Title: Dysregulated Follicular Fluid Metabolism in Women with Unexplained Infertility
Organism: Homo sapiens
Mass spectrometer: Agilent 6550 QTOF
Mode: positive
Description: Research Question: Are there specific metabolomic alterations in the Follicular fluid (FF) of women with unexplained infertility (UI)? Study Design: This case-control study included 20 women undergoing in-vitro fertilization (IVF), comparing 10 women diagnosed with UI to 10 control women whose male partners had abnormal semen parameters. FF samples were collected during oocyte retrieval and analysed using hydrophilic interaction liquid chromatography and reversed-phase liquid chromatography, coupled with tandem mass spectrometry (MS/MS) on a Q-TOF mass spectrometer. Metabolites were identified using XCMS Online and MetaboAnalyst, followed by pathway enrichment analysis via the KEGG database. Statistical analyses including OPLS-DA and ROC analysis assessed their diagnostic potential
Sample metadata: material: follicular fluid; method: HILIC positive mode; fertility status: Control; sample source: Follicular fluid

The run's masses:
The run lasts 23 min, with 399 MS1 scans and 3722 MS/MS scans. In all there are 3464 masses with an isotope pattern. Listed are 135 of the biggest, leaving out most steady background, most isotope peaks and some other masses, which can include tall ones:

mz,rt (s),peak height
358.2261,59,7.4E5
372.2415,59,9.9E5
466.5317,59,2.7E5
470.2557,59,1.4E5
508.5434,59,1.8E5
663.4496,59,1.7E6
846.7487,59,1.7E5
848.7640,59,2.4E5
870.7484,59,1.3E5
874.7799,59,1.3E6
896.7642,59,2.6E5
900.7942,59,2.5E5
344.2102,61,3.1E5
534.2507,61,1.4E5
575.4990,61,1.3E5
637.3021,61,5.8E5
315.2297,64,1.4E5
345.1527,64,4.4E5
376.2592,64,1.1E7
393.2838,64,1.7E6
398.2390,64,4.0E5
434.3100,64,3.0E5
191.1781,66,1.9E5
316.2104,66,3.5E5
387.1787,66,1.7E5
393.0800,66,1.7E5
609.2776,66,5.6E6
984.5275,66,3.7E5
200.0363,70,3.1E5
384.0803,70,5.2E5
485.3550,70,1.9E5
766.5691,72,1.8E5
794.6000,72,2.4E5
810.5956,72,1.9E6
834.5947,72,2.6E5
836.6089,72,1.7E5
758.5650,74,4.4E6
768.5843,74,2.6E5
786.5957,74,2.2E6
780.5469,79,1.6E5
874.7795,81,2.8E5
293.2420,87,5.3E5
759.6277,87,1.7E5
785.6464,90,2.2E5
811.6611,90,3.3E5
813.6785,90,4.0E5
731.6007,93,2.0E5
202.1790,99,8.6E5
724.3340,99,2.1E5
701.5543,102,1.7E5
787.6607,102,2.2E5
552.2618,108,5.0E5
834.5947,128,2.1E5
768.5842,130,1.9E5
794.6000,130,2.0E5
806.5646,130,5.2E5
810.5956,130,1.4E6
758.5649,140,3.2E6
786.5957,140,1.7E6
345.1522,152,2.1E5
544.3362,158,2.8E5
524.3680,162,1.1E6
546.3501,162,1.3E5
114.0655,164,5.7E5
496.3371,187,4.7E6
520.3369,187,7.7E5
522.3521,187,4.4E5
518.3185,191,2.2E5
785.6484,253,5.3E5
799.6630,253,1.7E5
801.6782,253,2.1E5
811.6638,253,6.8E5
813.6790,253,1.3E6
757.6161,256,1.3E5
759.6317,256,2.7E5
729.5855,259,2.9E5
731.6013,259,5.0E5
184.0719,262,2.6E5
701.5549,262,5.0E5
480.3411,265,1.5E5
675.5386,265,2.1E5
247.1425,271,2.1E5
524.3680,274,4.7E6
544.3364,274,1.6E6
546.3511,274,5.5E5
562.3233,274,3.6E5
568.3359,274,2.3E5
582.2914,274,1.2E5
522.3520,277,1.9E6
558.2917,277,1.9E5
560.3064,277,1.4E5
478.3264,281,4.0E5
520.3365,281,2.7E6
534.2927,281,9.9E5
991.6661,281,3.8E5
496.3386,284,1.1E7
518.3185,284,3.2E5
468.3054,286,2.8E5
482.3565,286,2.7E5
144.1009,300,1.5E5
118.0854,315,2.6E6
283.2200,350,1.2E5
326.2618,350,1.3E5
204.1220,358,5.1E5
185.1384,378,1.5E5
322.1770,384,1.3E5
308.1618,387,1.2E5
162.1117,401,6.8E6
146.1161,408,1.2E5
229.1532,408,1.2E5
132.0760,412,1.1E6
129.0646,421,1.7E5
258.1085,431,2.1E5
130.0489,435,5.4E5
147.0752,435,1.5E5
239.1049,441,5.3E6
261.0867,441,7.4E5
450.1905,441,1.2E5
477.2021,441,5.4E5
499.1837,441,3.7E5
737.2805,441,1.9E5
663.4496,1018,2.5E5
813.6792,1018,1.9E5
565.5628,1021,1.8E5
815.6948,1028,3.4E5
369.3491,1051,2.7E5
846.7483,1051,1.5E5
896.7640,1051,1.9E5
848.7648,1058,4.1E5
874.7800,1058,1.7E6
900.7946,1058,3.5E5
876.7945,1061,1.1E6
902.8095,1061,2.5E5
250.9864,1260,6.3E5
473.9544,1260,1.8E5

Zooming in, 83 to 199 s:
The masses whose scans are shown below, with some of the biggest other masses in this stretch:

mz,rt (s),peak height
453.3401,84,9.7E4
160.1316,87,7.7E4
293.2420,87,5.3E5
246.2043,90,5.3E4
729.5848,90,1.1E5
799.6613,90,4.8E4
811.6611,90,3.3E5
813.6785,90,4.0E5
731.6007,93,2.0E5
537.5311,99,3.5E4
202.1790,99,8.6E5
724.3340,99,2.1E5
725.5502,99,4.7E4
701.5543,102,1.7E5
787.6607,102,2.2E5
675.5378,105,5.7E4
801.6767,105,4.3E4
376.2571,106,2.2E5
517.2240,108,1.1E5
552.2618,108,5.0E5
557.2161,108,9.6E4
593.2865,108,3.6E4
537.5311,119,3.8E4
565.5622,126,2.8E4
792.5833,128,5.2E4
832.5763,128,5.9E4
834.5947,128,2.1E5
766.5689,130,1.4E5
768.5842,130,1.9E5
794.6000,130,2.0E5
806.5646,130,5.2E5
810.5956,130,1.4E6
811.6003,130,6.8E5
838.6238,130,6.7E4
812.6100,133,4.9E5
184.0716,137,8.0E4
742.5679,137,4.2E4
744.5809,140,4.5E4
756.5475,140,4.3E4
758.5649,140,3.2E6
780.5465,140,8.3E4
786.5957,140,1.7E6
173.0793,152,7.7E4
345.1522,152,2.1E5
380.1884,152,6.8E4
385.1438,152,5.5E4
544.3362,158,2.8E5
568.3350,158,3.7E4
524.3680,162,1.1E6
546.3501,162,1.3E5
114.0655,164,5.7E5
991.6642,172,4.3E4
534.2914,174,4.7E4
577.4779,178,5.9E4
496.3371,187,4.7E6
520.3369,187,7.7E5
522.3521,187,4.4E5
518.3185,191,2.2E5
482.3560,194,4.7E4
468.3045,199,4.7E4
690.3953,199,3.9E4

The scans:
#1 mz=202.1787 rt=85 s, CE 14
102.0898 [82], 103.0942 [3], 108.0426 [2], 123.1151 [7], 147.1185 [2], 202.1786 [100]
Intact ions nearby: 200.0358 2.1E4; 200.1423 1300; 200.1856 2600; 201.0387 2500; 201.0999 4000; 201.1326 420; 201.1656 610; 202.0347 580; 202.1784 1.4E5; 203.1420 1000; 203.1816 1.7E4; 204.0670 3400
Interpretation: Tentatively 4-Hydroxy-1-(2-hydroxyethyl)-2,2,6,6-tetramethylpiperidine, CC1(C)CC(O)CC(C)(C)N1CCO (C11H23NO2, [M+H]+). Class: Piperidines. A better scan would help confirm this.
Chance of each structure for C11H23NO2 [M+H]+: 4-Hydroxy-1-(2-hydroxyethyl)-2,2,6,6-tetramethylpiperidine, CC1(C)CC(O)CC(C)(C)N1CCO 0.57; 1-(2-hydroxyethyl)-2,2,5,6-tetramethylpiperidin-4-ol, CC1C(O)CC(C)(C)N(CCO)C1C 0.04; 1-hydroxy-2,2,6-trimethyl-6-propylpiperidin-4-ol, CCCC1(C)CC(O)CC(C)(C)N1O 0.03; not listed 0.36
Assigned peaks: m/z 102.0898 C5H12NO+ loss of C6H12O; m/z 123.1151 C9H15+; m/z 202.1786 C11H24NO2+ precursor

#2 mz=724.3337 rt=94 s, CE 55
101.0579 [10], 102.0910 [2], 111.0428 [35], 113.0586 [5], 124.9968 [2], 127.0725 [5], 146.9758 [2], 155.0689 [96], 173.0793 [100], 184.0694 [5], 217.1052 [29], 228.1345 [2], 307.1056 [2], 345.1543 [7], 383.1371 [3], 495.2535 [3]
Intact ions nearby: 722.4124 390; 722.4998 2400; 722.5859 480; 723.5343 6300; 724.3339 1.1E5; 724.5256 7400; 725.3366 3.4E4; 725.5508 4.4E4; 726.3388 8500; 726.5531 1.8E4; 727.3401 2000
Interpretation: Best formula C32H44F3N9O7 as [M+H]+; not identified further.
Assigned peaks: m/z 111.0428 C6H7O2+; m/z 113.0586 C6H9O2+; m/z 155.0689 C8H11O3+; m/z 173.0793 C8H13O4+; m/z 184.0694 C7H10N3O3+; m/z 217.1052 C10H17O5+

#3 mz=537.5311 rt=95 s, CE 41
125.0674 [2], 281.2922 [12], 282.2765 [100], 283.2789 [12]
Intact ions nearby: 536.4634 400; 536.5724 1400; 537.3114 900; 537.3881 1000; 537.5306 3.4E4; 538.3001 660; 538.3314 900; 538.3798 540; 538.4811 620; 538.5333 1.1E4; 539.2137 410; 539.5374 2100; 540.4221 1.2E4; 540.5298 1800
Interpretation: Tentatively N-[2-(hexadecanoylamino)ethyl]hexadecanamide, CCCCCCCCCCCCCCCC(=O)NCCNC(=O)CCCCCCCCCCCCCCC or a related isomer (C34H68N2O2, [M+H]+). Class: Fatty Acyls.
Assigned peaks: m/z 281.2922 C18H37N2+; m/z 282.2765 C18H36NO+

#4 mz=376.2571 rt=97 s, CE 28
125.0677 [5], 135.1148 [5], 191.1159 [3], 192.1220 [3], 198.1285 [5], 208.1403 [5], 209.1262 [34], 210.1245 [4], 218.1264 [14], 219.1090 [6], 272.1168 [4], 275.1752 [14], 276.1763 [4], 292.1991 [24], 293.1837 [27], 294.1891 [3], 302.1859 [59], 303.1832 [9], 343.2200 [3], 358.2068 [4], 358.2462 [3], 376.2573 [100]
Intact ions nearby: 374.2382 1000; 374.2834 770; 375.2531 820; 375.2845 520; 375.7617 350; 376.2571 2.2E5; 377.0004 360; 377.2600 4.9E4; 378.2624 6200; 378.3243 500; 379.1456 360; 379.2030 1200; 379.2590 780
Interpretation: Tentatively CC(C)(C)C(=O)Nc1cc(NC(=O)C(C)(C)C)cc(NC(=O)C(C)(C)C)c1 or a related isomer (C21H33N3O3, [M+H]+). Class: Benzene and substituted derivatives.
Chance of each structure for C21H33N3O3 [M+H]+: CC(C)(C)C(=O)Nc1cc(NC(=O)C(C)(C)C)cc(NC(=O)C(C)(C)C)c1 0.40; not listed 0.60
Assigned peaks: m/z 135.1148 C10H15+; m/z 191.1159 C11H15N2O+ loss of C10H19NO2; m/z 209.1262 C11H17N2O2+ loss of C10H17NO; m/z 218.1264 C12H16N3O+ loss of C9H18O2; m/z 292.1991 C16H26N3O2+ loss of C5H8O; m/z 293.1837 C16H25N2O3+ loss of C5H9N; m/z 302.1859 C19H26O3+•; m/z 358.2462 C21H32N3O2+ loss of H2O; m/z 376.2573 C21H34N3O3+ precursor

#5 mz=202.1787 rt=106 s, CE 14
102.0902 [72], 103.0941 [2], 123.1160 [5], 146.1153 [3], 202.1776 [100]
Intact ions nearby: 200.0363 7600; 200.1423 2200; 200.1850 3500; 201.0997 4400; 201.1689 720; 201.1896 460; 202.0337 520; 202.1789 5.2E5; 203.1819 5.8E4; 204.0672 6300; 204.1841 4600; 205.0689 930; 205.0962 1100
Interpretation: [M+H]+ of C11H23NO2, probably 4-Hydroxy-1-(2-hydroxyethyl)-2,2,6,6-tetramethylpiperidine, CC1(C)CC(O)CC(C)(C)N1CCO. Class: Piperidines.
Chance of each structure for C11H23NO2 [M+H]+: 4-Hydroxy-1-(2-hydroxyethyl)-2,2,6,6-tetramethylpiperidine, CC1(C)CC(O)CC(C)(C)N1CCO 0.71; 1-(2-hydroxyethyl)-2,2,5,6-tetramethylpiperidin-4-ol, CC1C(O)CC(C)(C)N(CCO)C1C 0.03; not listed 0.26
Assigned peaks: m/z 102.0902 C5H12NO+ loss of C6H12O; m/z 123.1160 C9H15+; m/z 202.1776 C11H24NO2+ precursor

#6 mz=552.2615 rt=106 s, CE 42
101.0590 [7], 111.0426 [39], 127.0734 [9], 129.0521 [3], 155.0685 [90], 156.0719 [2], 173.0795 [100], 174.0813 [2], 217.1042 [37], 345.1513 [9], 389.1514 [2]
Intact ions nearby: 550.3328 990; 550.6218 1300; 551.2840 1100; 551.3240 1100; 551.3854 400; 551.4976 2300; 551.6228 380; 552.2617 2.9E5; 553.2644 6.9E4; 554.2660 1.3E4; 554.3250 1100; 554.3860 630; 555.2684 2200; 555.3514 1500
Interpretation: Ion C24H42NO13+, likely [M+NH4]+ of C24H38O13; structure open. Class: Carboxylic acids and derivatives.
Chance of each structure for C24H38O13 [M+NH4]+: O=C(O)CCCCC(=O)OCCOC(=O)CCCCC(=O)OCCOC(=O)CCCCC(=O)OCCO (in silico) 0.08; O=C(O)CCCCC(=O)OCCOCCOC(=O)CCCCC(=O)OCCOC(=O)CCCCC(=O)O (in silico) 0.03; not listed 0.89
Assigned peaks: m/z 101.0590 C5H9O2+; m/z 111.0426 C6H7O2+; m/z 127.0734 C7H11O2+; m/z 155.0685 C8H11O3+; m/z 173.0795 C8H13O4+; m/z 345.1513 C16H25O8+

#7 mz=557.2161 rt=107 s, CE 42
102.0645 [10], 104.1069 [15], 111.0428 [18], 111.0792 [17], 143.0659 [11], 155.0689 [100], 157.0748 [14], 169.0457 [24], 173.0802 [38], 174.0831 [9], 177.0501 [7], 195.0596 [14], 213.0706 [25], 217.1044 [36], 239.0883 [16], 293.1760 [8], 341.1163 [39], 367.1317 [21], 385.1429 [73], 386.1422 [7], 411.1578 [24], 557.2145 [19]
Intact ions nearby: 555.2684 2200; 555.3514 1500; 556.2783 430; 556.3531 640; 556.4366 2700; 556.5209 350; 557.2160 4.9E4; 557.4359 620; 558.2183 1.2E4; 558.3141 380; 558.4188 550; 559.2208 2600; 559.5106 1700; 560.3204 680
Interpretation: Comes out with scan 6, and together they fit one molecule, C24H38O13, as [M+NH4]+ there and [M+Na]+ here. The ion is then C24H38NaO13+.
Chance of each structure for C24H38O13 [M+Na]+: O=C(O)CCCCC(=O)OCCOC(=O)CCCCC(=O)OCCOC(=O)CCCCC(=O)OCCO (in silico) 0.17; not listed 0.83
Assigned peaks: m/z 111.0428 C6H7O2+; m/z 111.0792 C7H11O+; m/z 143.0659 C5H12NaO3+; m/z 155.0689 C8H11O3+; m/z 169.0457 C6H10NaO4+; m/z 173.0802 C8H13O4+; m/z 177.0501 C8H10NaO3+; m/z 217.1044 C10H17O5+; m/z 385.1429 C16H26NaO9+ loss of C8H12O4; m/z 557.2145 C24H38NaO13+ precursor

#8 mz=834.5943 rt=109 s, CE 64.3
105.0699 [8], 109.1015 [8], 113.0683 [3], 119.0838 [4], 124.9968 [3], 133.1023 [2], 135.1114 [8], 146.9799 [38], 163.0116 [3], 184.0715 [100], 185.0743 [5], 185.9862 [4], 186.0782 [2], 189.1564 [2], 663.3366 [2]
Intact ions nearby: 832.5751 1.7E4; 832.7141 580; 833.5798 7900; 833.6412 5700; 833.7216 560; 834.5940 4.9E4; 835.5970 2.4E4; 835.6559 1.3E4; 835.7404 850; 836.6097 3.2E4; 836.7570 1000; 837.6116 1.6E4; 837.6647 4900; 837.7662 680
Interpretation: Ion formula probably C48H85NO8P+. This spectrum alone may not be enough to confirm it.
Assigned peaks: m/z 105.0699 C8H9+; m/z 184.0715 C5H15NO4P+

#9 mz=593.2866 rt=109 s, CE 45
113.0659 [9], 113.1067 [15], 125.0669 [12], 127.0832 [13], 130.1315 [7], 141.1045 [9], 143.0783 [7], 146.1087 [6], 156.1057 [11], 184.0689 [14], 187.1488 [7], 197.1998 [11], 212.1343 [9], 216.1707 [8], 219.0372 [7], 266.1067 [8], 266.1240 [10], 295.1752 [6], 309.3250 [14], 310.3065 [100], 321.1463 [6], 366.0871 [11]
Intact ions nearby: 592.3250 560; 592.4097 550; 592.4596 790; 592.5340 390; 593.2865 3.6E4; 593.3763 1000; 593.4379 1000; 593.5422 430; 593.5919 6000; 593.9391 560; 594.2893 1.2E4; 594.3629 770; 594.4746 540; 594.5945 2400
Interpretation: The ion is C26H45N2O13+. This ion alone may not settle the call. Much of the strong signal is not assigned to this ion.

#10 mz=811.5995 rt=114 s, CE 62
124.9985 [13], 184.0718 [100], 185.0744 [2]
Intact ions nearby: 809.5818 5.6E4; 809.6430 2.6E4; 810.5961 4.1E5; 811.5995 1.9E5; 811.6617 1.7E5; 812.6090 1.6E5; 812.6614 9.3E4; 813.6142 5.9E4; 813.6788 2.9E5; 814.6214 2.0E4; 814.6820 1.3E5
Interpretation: Likely the lipid PC 38:4 (C46H84NO8P, [M+H]+). The selected precursor is its M+1 isotope peak.

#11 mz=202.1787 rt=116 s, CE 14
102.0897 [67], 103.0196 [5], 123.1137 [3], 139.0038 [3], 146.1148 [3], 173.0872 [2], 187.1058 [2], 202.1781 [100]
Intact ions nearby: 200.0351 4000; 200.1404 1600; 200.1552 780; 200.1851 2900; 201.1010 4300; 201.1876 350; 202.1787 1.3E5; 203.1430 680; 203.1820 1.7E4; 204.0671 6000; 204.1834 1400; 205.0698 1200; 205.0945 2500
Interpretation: Tentatively 4-Hydroxy-1-(2-hydroxyethyl)-2,2,6,6-tetramethylpiperidine, CC1(C)CC(O)CC(C)(C)N1CCO (C11H23NO2, [M+H]+). Class: Piperidines. A better scan would help confirm this.
Chance of each structure for C11H23NO2 [M+H]+: 4-Hydroxy-1-(2-hydroxyethyl)-2,2,6,6-tetramethylpiperidine, CC1(C)CC(O)CC(C)(C)N1CCO 0.57; 1-(2-hydroxyethyl)-2,2,5,6-tetramethylpiperidin-4-ol, CC1C(O)CC(C)(C)N(CCO)C1C 0.04; 1-hydroxy-2,2,6-trimethyl-6-propylpiperidin-4-ol, CCCC1(C)CC(O)CC(C)(C)N1O 0.03; not listed 0.36
Assigned peaks: m/z 102.0897 C5H12NO+ loss of C6H12O; m/z 202.1781 C11H24NO2+ precursor

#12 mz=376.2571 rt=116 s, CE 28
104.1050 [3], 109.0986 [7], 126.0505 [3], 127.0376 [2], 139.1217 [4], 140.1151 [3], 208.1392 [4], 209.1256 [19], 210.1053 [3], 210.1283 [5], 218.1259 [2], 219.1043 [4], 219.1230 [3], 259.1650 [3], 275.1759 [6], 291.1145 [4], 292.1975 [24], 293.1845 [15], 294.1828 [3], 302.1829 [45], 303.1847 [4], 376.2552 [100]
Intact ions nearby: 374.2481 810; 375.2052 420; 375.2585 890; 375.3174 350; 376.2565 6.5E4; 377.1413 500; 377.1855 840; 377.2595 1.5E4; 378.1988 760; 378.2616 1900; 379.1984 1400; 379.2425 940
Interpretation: The ion is C21H34N3O3+. A better scan would help confirm this.

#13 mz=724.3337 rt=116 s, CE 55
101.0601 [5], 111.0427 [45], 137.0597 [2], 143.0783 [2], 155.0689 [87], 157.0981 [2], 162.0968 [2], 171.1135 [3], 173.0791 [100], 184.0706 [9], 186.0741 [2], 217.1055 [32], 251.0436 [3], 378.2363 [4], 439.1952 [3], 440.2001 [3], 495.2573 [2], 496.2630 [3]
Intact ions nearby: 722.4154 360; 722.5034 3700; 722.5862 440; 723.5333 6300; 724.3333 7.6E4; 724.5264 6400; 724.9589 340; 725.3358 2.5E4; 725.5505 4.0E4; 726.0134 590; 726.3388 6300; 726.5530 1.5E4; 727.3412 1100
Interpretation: Ion C32H45F3N9O7+; neutral C32H44F3N9O7, RDBE 14; structure open.
Assigned peaks: m/z 111.0427 C6H7O2+; m/z 155.0689 C8H11O3+; m/z 173.0791 C8H13O4+; m/z 217.1055 C10H17O5+

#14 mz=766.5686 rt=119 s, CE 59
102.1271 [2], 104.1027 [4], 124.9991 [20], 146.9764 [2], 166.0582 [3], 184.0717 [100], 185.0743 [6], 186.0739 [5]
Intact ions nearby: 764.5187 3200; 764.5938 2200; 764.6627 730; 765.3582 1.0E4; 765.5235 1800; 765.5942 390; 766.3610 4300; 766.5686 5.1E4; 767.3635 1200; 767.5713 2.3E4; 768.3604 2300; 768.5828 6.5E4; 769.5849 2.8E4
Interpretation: The ion is C44H81NO7P+. Class: Glycerophospholipids.
Assigned peaks: m/z 124.9991 C2H6O4P+; m/z 184.0717 C5H15NO4P+

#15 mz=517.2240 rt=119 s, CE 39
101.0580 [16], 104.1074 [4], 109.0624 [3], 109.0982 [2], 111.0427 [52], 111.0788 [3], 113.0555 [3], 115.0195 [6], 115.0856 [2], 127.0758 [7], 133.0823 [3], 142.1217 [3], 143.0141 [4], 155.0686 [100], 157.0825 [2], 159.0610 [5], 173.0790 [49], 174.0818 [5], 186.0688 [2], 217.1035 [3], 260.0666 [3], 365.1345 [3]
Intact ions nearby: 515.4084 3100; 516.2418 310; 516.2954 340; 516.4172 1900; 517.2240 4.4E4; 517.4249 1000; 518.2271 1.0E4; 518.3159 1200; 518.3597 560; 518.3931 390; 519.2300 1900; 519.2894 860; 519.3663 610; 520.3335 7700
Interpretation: This mass peaks at the same time as that of scan 6, and together they fit one molecule, C24H38O13, as [M+NH4]+ there and [M+H-H2O]+ here. That would make the ion C24H37O12+.
Assigned peaks: m/z 101.0580 C5H9O2+; m/z 111.0427 C6H7O2+; m/z 155.0686 C8H11O3+; m/z 173.0790 C8H13O4+

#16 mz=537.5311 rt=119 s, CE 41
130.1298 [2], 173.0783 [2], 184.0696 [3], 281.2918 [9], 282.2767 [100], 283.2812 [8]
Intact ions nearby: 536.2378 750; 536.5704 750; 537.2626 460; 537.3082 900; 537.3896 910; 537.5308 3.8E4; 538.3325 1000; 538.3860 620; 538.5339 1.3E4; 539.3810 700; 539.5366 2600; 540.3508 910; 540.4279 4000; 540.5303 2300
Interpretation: The ion is C34H69N2O2+. A better scan would help confirm this.
Assigned peaks: m/z 282.2767 C18H36NO+

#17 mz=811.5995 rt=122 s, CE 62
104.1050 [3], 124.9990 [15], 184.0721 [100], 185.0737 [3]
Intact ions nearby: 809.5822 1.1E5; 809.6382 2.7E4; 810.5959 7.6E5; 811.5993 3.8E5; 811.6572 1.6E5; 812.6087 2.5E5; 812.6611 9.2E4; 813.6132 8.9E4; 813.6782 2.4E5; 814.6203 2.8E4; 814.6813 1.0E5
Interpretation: A weak lead: PC 38:4, C46H84NO8P, [M+H]+. The selected precursor is its M+1 isotope peak.

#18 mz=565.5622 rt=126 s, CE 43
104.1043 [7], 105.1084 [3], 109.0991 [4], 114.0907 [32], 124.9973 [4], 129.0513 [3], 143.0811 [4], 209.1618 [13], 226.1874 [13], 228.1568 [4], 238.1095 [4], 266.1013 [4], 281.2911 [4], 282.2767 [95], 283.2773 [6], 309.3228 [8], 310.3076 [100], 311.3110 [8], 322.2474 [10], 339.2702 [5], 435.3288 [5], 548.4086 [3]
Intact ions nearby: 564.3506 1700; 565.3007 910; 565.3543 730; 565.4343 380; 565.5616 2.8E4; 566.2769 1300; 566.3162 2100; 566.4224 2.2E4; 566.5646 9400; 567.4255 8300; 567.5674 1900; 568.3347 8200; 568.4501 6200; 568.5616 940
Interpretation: Tentatively N-[2-(hexadecanoylamino)ethyl]octadecanamide, CCCCCCCCCCCCCCCCCC(=O)NCCNC(=O)CCCCCCCCCCCCCCC or a related isomer (C36H72N2O2, [M+H]+). A better scan would help confirm this.
Assigned peaks: m/z 114.0907 C6H12NO+; m/z 282.2767 C18H36NO+; m/z 310.3076 C20H40NO+

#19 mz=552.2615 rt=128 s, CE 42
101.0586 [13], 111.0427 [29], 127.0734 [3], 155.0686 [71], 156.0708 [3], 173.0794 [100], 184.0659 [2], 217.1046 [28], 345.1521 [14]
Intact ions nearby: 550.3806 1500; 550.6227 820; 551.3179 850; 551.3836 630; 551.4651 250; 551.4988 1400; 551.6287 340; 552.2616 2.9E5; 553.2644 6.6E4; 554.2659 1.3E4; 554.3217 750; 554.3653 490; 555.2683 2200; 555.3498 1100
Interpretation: Ion C24H42NO13+, likely [M+NH4]+ of C24H38O13; structure open. Class: Carboxylic acids and derivatives.
Chance of each structure for C24H38O13 [M+NH4]+: O=C(O)CCCCC(=O)OCCOC(=O)CCCCC(=O)OCCOC(=O)CCCCC(=O)OCCO (in silico) 0.08; O=C(O)CCCCC(=O)OCCOCCOC(=O)CCCCC(=O)OCCOC(=O)CCCCC(=O)O (in silico) 0.03; not listed 0.89
Assigned peaks: m/z 101.0586 C5H9O2+; m/z 111.0427 C6H7O2+; m/z 155.0686 C8H11O3+; m/z 173.0794 C8H13O4+; m/z 217.1046 C10H17O5+; m/z 345.1521 C16H25O8+

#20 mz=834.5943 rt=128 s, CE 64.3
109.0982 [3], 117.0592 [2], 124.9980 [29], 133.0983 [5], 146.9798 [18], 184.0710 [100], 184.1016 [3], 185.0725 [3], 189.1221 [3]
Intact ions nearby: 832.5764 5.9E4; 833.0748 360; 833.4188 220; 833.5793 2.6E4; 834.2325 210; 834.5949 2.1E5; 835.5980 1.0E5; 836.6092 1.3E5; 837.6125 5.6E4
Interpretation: Lipid PC 40:6 (C48H84NO8P, [M+H]+); chains and positions are not fixed. A better scan would help confirm this.
Assigned peaks: m/z 124.9980 C2H6O4P+; m/z 184.0710 C5H15NO4P+

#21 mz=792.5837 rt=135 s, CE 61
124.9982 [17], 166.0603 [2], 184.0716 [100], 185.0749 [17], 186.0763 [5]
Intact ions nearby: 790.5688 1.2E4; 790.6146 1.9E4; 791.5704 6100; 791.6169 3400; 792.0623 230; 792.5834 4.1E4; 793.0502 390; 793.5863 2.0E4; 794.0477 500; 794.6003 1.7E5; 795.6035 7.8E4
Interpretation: Likely the lipid PC O-38:6 (C46H82NO7P, [M+H]+).
Assigned peaks: m/z 124.9982 C2H6O4P+; m/z 184.0716 C5H15NO4P+

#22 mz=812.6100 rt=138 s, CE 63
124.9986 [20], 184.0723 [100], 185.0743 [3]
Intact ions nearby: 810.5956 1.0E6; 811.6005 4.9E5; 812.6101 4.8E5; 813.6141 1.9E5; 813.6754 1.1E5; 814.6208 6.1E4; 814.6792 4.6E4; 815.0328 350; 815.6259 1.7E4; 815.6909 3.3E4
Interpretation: Fragments are those of a phosphatidylcholine. Mass fits PC 38:3, C46H86NO8P, as [M+H]+.
Assigned peaks: m/z 124.9986 C2H6O4P+; m/z 184.0723 C5H15NO4P+

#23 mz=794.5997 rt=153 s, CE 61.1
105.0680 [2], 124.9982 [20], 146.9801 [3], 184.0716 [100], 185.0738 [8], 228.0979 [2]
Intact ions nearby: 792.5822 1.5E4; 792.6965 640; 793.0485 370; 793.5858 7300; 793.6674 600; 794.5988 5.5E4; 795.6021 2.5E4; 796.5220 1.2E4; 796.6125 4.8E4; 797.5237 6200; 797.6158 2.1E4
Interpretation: Ion C46H85NO7P+, likely [M+H]+ of C46H84NO7P; structure open. Class: Glycerophospholipids.
Assigned peaks: m/z 124.9982 C2H6O4P+; m/z 184.0716 C5H15NO4P+

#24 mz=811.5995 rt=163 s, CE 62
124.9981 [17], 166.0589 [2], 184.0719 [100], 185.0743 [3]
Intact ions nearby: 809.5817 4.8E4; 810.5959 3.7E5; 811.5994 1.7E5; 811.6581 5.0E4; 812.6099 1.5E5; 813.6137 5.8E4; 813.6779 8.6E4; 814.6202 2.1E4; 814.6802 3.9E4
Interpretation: Likely the lipid PC 38:4 (C46H84NO8P, [M+H]+). The selected precursor is its M+1 isotope peak.

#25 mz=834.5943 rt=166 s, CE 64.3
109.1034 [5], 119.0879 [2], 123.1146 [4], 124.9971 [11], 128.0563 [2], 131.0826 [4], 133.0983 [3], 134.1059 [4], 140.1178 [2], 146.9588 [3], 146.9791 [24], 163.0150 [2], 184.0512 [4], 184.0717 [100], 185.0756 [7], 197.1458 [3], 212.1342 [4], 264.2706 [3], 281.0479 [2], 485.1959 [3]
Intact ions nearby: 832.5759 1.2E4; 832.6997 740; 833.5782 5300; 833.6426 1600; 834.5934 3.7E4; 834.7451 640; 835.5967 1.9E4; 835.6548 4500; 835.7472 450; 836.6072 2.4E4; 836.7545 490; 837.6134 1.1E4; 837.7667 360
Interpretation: This mass peaks at the same time as that of scan 22, and together they fit one molecule, C46H86NO8P, as [M+H]+ there and [M+Na]+ here. From this scan alone: Lipid PC 40:6 (C48H84NO8P, [M+H]+); chains and positions are not fixed. A better scan would help confirm this.
Assigned peaks: m/z 184.0717 C5H15NO4P+

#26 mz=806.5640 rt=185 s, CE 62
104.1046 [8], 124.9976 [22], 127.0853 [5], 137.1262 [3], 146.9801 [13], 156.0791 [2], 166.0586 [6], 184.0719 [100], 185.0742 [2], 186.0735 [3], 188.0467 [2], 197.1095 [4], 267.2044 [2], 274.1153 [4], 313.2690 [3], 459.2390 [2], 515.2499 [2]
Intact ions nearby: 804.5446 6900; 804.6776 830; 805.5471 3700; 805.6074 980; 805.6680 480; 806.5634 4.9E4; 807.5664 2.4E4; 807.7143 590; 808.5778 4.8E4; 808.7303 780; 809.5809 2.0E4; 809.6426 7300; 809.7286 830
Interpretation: Ion C46H81NO8P+, likely [M+H]+ of C46H80NO8P; structure open. Class: Glycerophospholipids. A better scan would help confirm this.
Assigned peaks: m/z 184.0719 C5H15NO4P+

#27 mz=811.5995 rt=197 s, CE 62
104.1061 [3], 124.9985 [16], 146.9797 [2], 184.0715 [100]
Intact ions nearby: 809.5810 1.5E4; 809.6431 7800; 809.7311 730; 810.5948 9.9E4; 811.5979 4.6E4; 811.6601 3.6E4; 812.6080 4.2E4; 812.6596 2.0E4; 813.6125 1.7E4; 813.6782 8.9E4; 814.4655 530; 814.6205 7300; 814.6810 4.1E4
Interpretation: Likely the lipid PC 38:4 (C46H84NO8P, [M+H]+). The selected precursor is its M+1 isotope peak.

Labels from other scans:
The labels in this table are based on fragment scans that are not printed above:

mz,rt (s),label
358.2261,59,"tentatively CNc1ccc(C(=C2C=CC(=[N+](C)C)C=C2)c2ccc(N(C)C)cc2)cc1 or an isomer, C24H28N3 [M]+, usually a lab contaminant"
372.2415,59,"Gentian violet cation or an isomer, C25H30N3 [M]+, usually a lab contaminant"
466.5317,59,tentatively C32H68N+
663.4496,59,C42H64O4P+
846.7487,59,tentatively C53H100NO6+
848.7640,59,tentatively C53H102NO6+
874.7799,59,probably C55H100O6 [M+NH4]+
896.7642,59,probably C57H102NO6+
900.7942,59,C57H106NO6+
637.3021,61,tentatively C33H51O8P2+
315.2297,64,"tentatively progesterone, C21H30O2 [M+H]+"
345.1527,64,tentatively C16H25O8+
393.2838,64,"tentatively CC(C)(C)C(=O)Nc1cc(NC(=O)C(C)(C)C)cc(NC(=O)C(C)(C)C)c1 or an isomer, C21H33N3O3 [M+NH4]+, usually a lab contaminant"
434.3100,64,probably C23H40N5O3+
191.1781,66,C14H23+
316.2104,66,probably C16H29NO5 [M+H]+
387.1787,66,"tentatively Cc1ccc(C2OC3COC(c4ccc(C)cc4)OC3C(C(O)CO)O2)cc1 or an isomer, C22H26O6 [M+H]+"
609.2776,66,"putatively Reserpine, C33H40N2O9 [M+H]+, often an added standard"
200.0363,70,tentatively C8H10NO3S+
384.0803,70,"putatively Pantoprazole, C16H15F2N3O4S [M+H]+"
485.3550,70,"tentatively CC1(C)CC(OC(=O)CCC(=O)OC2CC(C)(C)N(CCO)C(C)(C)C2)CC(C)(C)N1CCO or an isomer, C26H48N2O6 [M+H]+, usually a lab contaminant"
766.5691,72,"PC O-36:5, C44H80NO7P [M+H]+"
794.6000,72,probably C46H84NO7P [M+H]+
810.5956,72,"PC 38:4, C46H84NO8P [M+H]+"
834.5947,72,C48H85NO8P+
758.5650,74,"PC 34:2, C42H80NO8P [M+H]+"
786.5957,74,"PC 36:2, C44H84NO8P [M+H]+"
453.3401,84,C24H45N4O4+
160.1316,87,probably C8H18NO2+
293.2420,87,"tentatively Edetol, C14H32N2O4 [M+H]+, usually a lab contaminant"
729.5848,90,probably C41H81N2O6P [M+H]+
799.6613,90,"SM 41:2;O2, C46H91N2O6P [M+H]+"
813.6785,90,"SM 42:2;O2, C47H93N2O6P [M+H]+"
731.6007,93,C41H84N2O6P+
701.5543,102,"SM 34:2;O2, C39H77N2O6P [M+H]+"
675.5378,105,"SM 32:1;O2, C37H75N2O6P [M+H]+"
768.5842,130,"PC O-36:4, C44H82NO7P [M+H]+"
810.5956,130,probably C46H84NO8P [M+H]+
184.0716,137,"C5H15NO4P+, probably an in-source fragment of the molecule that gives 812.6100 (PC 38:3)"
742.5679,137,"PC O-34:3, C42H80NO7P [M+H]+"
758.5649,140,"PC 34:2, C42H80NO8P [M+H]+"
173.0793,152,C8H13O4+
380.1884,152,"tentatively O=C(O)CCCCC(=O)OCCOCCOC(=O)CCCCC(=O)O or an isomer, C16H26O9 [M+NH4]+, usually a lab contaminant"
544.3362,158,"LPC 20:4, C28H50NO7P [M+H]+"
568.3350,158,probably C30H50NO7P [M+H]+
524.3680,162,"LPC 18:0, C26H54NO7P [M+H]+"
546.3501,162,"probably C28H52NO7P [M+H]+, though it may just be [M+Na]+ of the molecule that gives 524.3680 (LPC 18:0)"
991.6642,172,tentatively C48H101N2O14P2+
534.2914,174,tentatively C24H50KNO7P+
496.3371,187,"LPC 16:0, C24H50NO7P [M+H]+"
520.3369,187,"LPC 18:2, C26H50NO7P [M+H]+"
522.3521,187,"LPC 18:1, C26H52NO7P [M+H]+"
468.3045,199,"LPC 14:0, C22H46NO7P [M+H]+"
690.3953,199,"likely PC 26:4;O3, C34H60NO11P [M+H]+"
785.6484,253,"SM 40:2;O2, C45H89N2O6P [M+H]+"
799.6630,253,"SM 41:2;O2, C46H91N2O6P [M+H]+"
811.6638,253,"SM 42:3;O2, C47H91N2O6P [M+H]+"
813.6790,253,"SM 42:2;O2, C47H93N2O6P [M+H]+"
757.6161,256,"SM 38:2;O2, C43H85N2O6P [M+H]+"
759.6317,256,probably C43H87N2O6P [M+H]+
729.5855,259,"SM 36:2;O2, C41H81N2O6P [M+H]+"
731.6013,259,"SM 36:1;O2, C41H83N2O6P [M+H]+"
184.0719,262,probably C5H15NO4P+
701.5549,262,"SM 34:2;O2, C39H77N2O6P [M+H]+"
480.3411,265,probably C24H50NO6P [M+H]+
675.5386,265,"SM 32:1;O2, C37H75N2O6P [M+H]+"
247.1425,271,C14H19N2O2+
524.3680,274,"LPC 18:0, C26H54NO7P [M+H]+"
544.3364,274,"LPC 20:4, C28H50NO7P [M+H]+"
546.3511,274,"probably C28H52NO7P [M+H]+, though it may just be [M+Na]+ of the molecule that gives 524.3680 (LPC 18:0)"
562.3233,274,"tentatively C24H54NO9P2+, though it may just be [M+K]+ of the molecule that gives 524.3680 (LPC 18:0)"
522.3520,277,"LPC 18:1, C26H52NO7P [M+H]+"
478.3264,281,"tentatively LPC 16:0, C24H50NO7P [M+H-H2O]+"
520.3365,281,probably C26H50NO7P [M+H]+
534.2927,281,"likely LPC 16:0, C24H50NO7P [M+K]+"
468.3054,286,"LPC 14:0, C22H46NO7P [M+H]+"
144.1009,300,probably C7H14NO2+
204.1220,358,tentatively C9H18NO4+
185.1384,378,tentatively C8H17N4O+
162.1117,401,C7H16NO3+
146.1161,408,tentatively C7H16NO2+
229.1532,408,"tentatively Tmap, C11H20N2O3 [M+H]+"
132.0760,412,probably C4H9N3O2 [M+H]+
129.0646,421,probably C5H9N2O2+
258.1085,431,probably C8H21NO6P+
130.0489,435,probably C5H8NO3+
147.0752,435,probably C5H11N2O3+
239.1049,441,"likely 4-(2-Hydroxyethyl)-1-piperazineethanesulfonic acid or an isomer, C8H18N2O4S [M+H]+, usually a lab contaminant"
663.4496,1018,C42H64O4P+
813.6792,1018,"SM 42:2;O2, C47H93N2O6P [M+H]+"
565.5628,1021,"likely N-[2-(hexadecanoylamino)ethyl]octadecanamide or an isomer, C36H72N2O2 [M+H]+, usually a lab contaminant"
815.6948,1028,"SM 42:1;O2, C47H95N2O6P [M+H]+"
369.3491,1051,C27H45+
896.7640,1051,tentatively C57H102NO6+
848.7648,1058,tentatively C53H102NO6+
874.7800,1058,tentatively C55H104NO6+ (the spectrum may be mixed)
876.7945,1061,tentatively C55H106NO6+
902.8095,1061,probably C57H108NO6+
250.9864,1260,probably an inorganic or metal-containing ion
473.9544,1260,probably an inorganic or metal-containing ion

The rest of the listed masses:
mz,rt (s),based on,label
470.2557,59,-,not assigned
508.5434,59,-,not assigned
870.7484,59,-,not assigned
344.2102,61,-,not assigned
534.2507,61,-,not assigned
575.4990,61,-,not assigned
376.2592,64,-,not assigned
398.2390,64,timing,"probably [M+Na]+ of the molecule that gives 393.2838 (C21H33N3O3), usually a lab contaminant"
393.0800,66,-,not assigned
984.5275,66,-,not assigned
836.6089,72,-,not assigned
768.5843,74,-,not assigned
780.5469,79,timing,probably [M+Na]+ of the molecule that gives 758.5650 (PC 34:2)
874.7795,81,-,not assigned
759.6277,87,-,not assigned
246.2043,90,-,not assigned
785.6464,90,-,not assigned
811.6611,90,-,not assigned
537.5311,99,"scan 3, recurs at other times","tentatively N-[2-(hexadecanoylamino)ethyl]hexadecanamide or an isomer, C34H68N2O2 [M+H]+, usually a lab contaminant (perhaps background, or a peak's tail)"
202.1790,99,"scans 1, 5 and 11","likely 4-Hydroxy-1-(2-hydroxyethyl)-2,2,6,6-tetramethylpiperidine, C11H23NO2 [M+H]+, usually a lab contaminant"
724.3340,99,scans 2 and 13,probably C32H44F3N9O7 [M+H]+
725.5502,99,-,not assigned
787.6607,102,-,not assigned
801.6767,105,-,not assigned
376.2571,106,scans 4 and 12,"tentatively CC(C)(C)C(=O)Nc1cc(NC(=O)C(C)(C)C)cc(NC(=O)C(C)(C)C)c1 or an isomer, C21H33N3O3 [M+H]+, usually a lab contaminant"
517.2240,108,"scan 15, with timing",probably [M+H-H2O]+ of the molecule that gives 552.2618 (C24H38O13)
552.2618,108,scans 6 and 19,probably C24H38O13 [M+NH4]+
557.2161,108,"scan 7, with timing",probably [M+Na]+ of the molecule that gives 552.2618 (C24H38O13)
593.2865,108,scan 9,probably C26H45N2O13+ (the spectrum may be mixed)
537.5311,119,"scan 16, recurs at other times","probably C34H69N2O2+ (perhaps background, or a peak's tail)"
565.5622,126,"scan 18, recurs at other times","tentatively N-[2-(hexadecanoylamino)ethyl]octadecanamide or an isomer, C36H72N2O2 [M+H]+, usually a lab contaminant (perhaps background, or a peak's tail)"
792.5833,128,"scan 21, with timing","likely PC O-38:6, C46H82NO7P [M+H]+, though it may just be [M+H-H2O]+ of the molecule that gives 810.5956 (C46H84NO8P)"
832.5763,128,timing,probably [M+Na]+ of the molecule that gives 810.5956 (C46H84NO8P)
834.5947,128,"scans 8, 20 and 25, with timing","likely PC 40:6, C48H84NO8P [M+H]+, though it may just be [M+Na]+ of the molecule that gives 812.6100 (PC 38:3)"
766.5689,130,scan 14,C44H81NO7P+
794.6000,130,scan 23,probably C46H84NO7P [M+H]+
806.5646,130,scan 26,probably C46H80NO8P [M+H]+
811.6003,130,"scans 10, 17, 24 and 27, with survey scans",probably an isotope peak of 810.5956
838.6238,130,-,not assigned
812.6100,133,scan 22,"PC 38:3, C46H86NO8P [M+H]+"
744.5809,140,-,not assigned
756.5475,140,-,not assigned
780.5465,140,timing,probably [M+Na]+ of the molecule that gives 758.5649 (PC 34:2)
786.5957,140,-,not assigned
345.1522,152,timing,"probably [M+H-H2O]+ of the molecule that gives 380.1884 (tentatively O=C(O)CCCCC(=O)OCCOCCOC(=O)CCCCC(=O)O or an isomer), usually a lab contaminant"
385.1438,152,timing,"probably [M+Na]+ of the molecule that gives 380.1884 (tentatively O=C(O)CCCCC(=O)OCCOCCOC(=O)CCCCC(=O)O or an isomer), usually a lab contaminant"
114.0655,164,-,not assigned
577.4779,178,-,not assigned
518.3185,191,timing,probably [M+Na]+ of the molecule that gives 496.3371 (LPC 16:0)
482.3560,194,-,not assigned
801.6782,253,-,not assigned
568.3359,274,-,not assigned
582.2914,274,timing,probably [M+K]+ of the molecule that gives 544.3364 (LPC 20:4)
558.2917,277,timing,probably [M+K]+ of the molecule that gives 520.3365 (C26H50NO7P)
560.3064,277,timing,probably [M+K]+ of the molecule that gives 522.3520 (LPC 18:1)
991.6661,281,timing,probably [2M+H]+ of the molecule that gives 534.2927 (likely LPC 16:0)
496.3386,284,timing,probably [M+H]+ of the molecule that gives 534.2927 (likely LPC 16:0)
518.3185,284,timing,probably [M+Na]+ of the molecule that gives 534.2927 (likely LPC 16:0)
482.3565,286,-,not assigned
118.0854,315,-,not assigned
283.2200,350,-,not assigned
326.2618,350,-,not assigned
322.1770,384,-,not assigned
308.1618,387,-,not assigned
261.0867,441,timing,"probably [M+Na]+ of the molecule that gives 239.1049 (C8H18N2O4S), usually a lab contaminant"
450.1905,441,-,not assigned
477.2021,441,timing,"probably [2M+H]+ of the molecule that gives 239.1049 (C8H18N2O4S), usually a lab contaminant"
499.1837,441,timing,"probably [2M+Na]+ of the molecule that gives 239.1049 (C8H18N2O4S), usually a lab contaminant"
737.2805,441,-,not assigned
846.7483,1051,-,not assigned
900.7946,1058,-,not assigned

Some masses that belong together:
- At 64 s, 2 masses probably come from one molecule, tentatively CC(C)(C)C(=O)Nc1cc(NC(=O)C(C)(C)C)cc(NC(=O)C(C)(C)C)c1 or an isomer (C21H33N3O3), usually a lab contaminant: 393.2838 [M+NH4]+ and 398.2390 [M+Na]+.
- At 74 s, 2 masses probably come from one molecule, PC 34:2 (C42H80NO8P): 758.5650 [M+H]+ and 780.5469 [M+Na]+.
- At 108 s, 3 masses probably come from one molecule, C24H38O13: 552.2618 [M+NH4]+, 557.2161 [M+Na]+ and 517.2240 [M+H-H2O]+.
- At 130 s, 2 masses probably come from one molecule, C46H84NO8P: 810.5956 [M+H]+ and 832.5763 [M+Na]+.
- At 133 s, 2 masses probably come from one molecule, PC 38:3 (C46H86NO8P): 812.6100 [M+H]+ and 184.0716 fragment.
- At 140 s, 2 masses probably come from one molecule, PC 34:2 (C42H80NO8P): 758.5649 [M+H]+ and 780.5465 [M+Na]+.
- At 152 s, 3 masses probably come from one molecule, tentatively O=C(O)CCCCC(=O)OCCOCCOC(=O)CCCCC(=O)O or an isomer (C16H26O9), usually a lab contaminant: 380.1884 [M+NH4]+, 385.1438 [M+Na]+ and 345.1522 [M+H-H2O]+.
- At 187 s, 2 masses probably come from one molecule, LPC 16:0 (C24H50NO7P): 496.3371 [M+H]+ and 518.3185 [M+Na]+.
- At 274 s, 2 masses probably come from one molecule, LPC 20:4 (C28H50NO7P): 544.3364 [M+H]+ and 582.2914 [M+K]+.
- At 277 s, 2 masses probably come from one molecule, LPC 18:1 (C26H52NO7P): 522.3520 [M+H]+ and 560.3064 [M+K]+.
- At 281 s, 4 masses probably come from one molecule, likely LPC 16:0 (C24H50NO7P): 534.2927 [M+K]+, 496.3386 [M+H]+, 518.3185 [M+Na]+ and 991.6661 [2M+H]+.
- At 281 s, 2 masses probably come from one molecule, C26H50NO7P: 520.3365 [M+H]+ and 558.2917 [M+K]+.
- At 441 s, 4 masses probably come from one molecule, likely 4-(2-Hydroxyethyl)-1-piperazineethanesulfonic acid or an isomer (C8H18N2O4S), usually a lab contaminant: 239.1049 [M+H]+, 261.0867 [M+Na]+, 477.2021 [2M+H]+ and 499.1837 [2M+Na]+.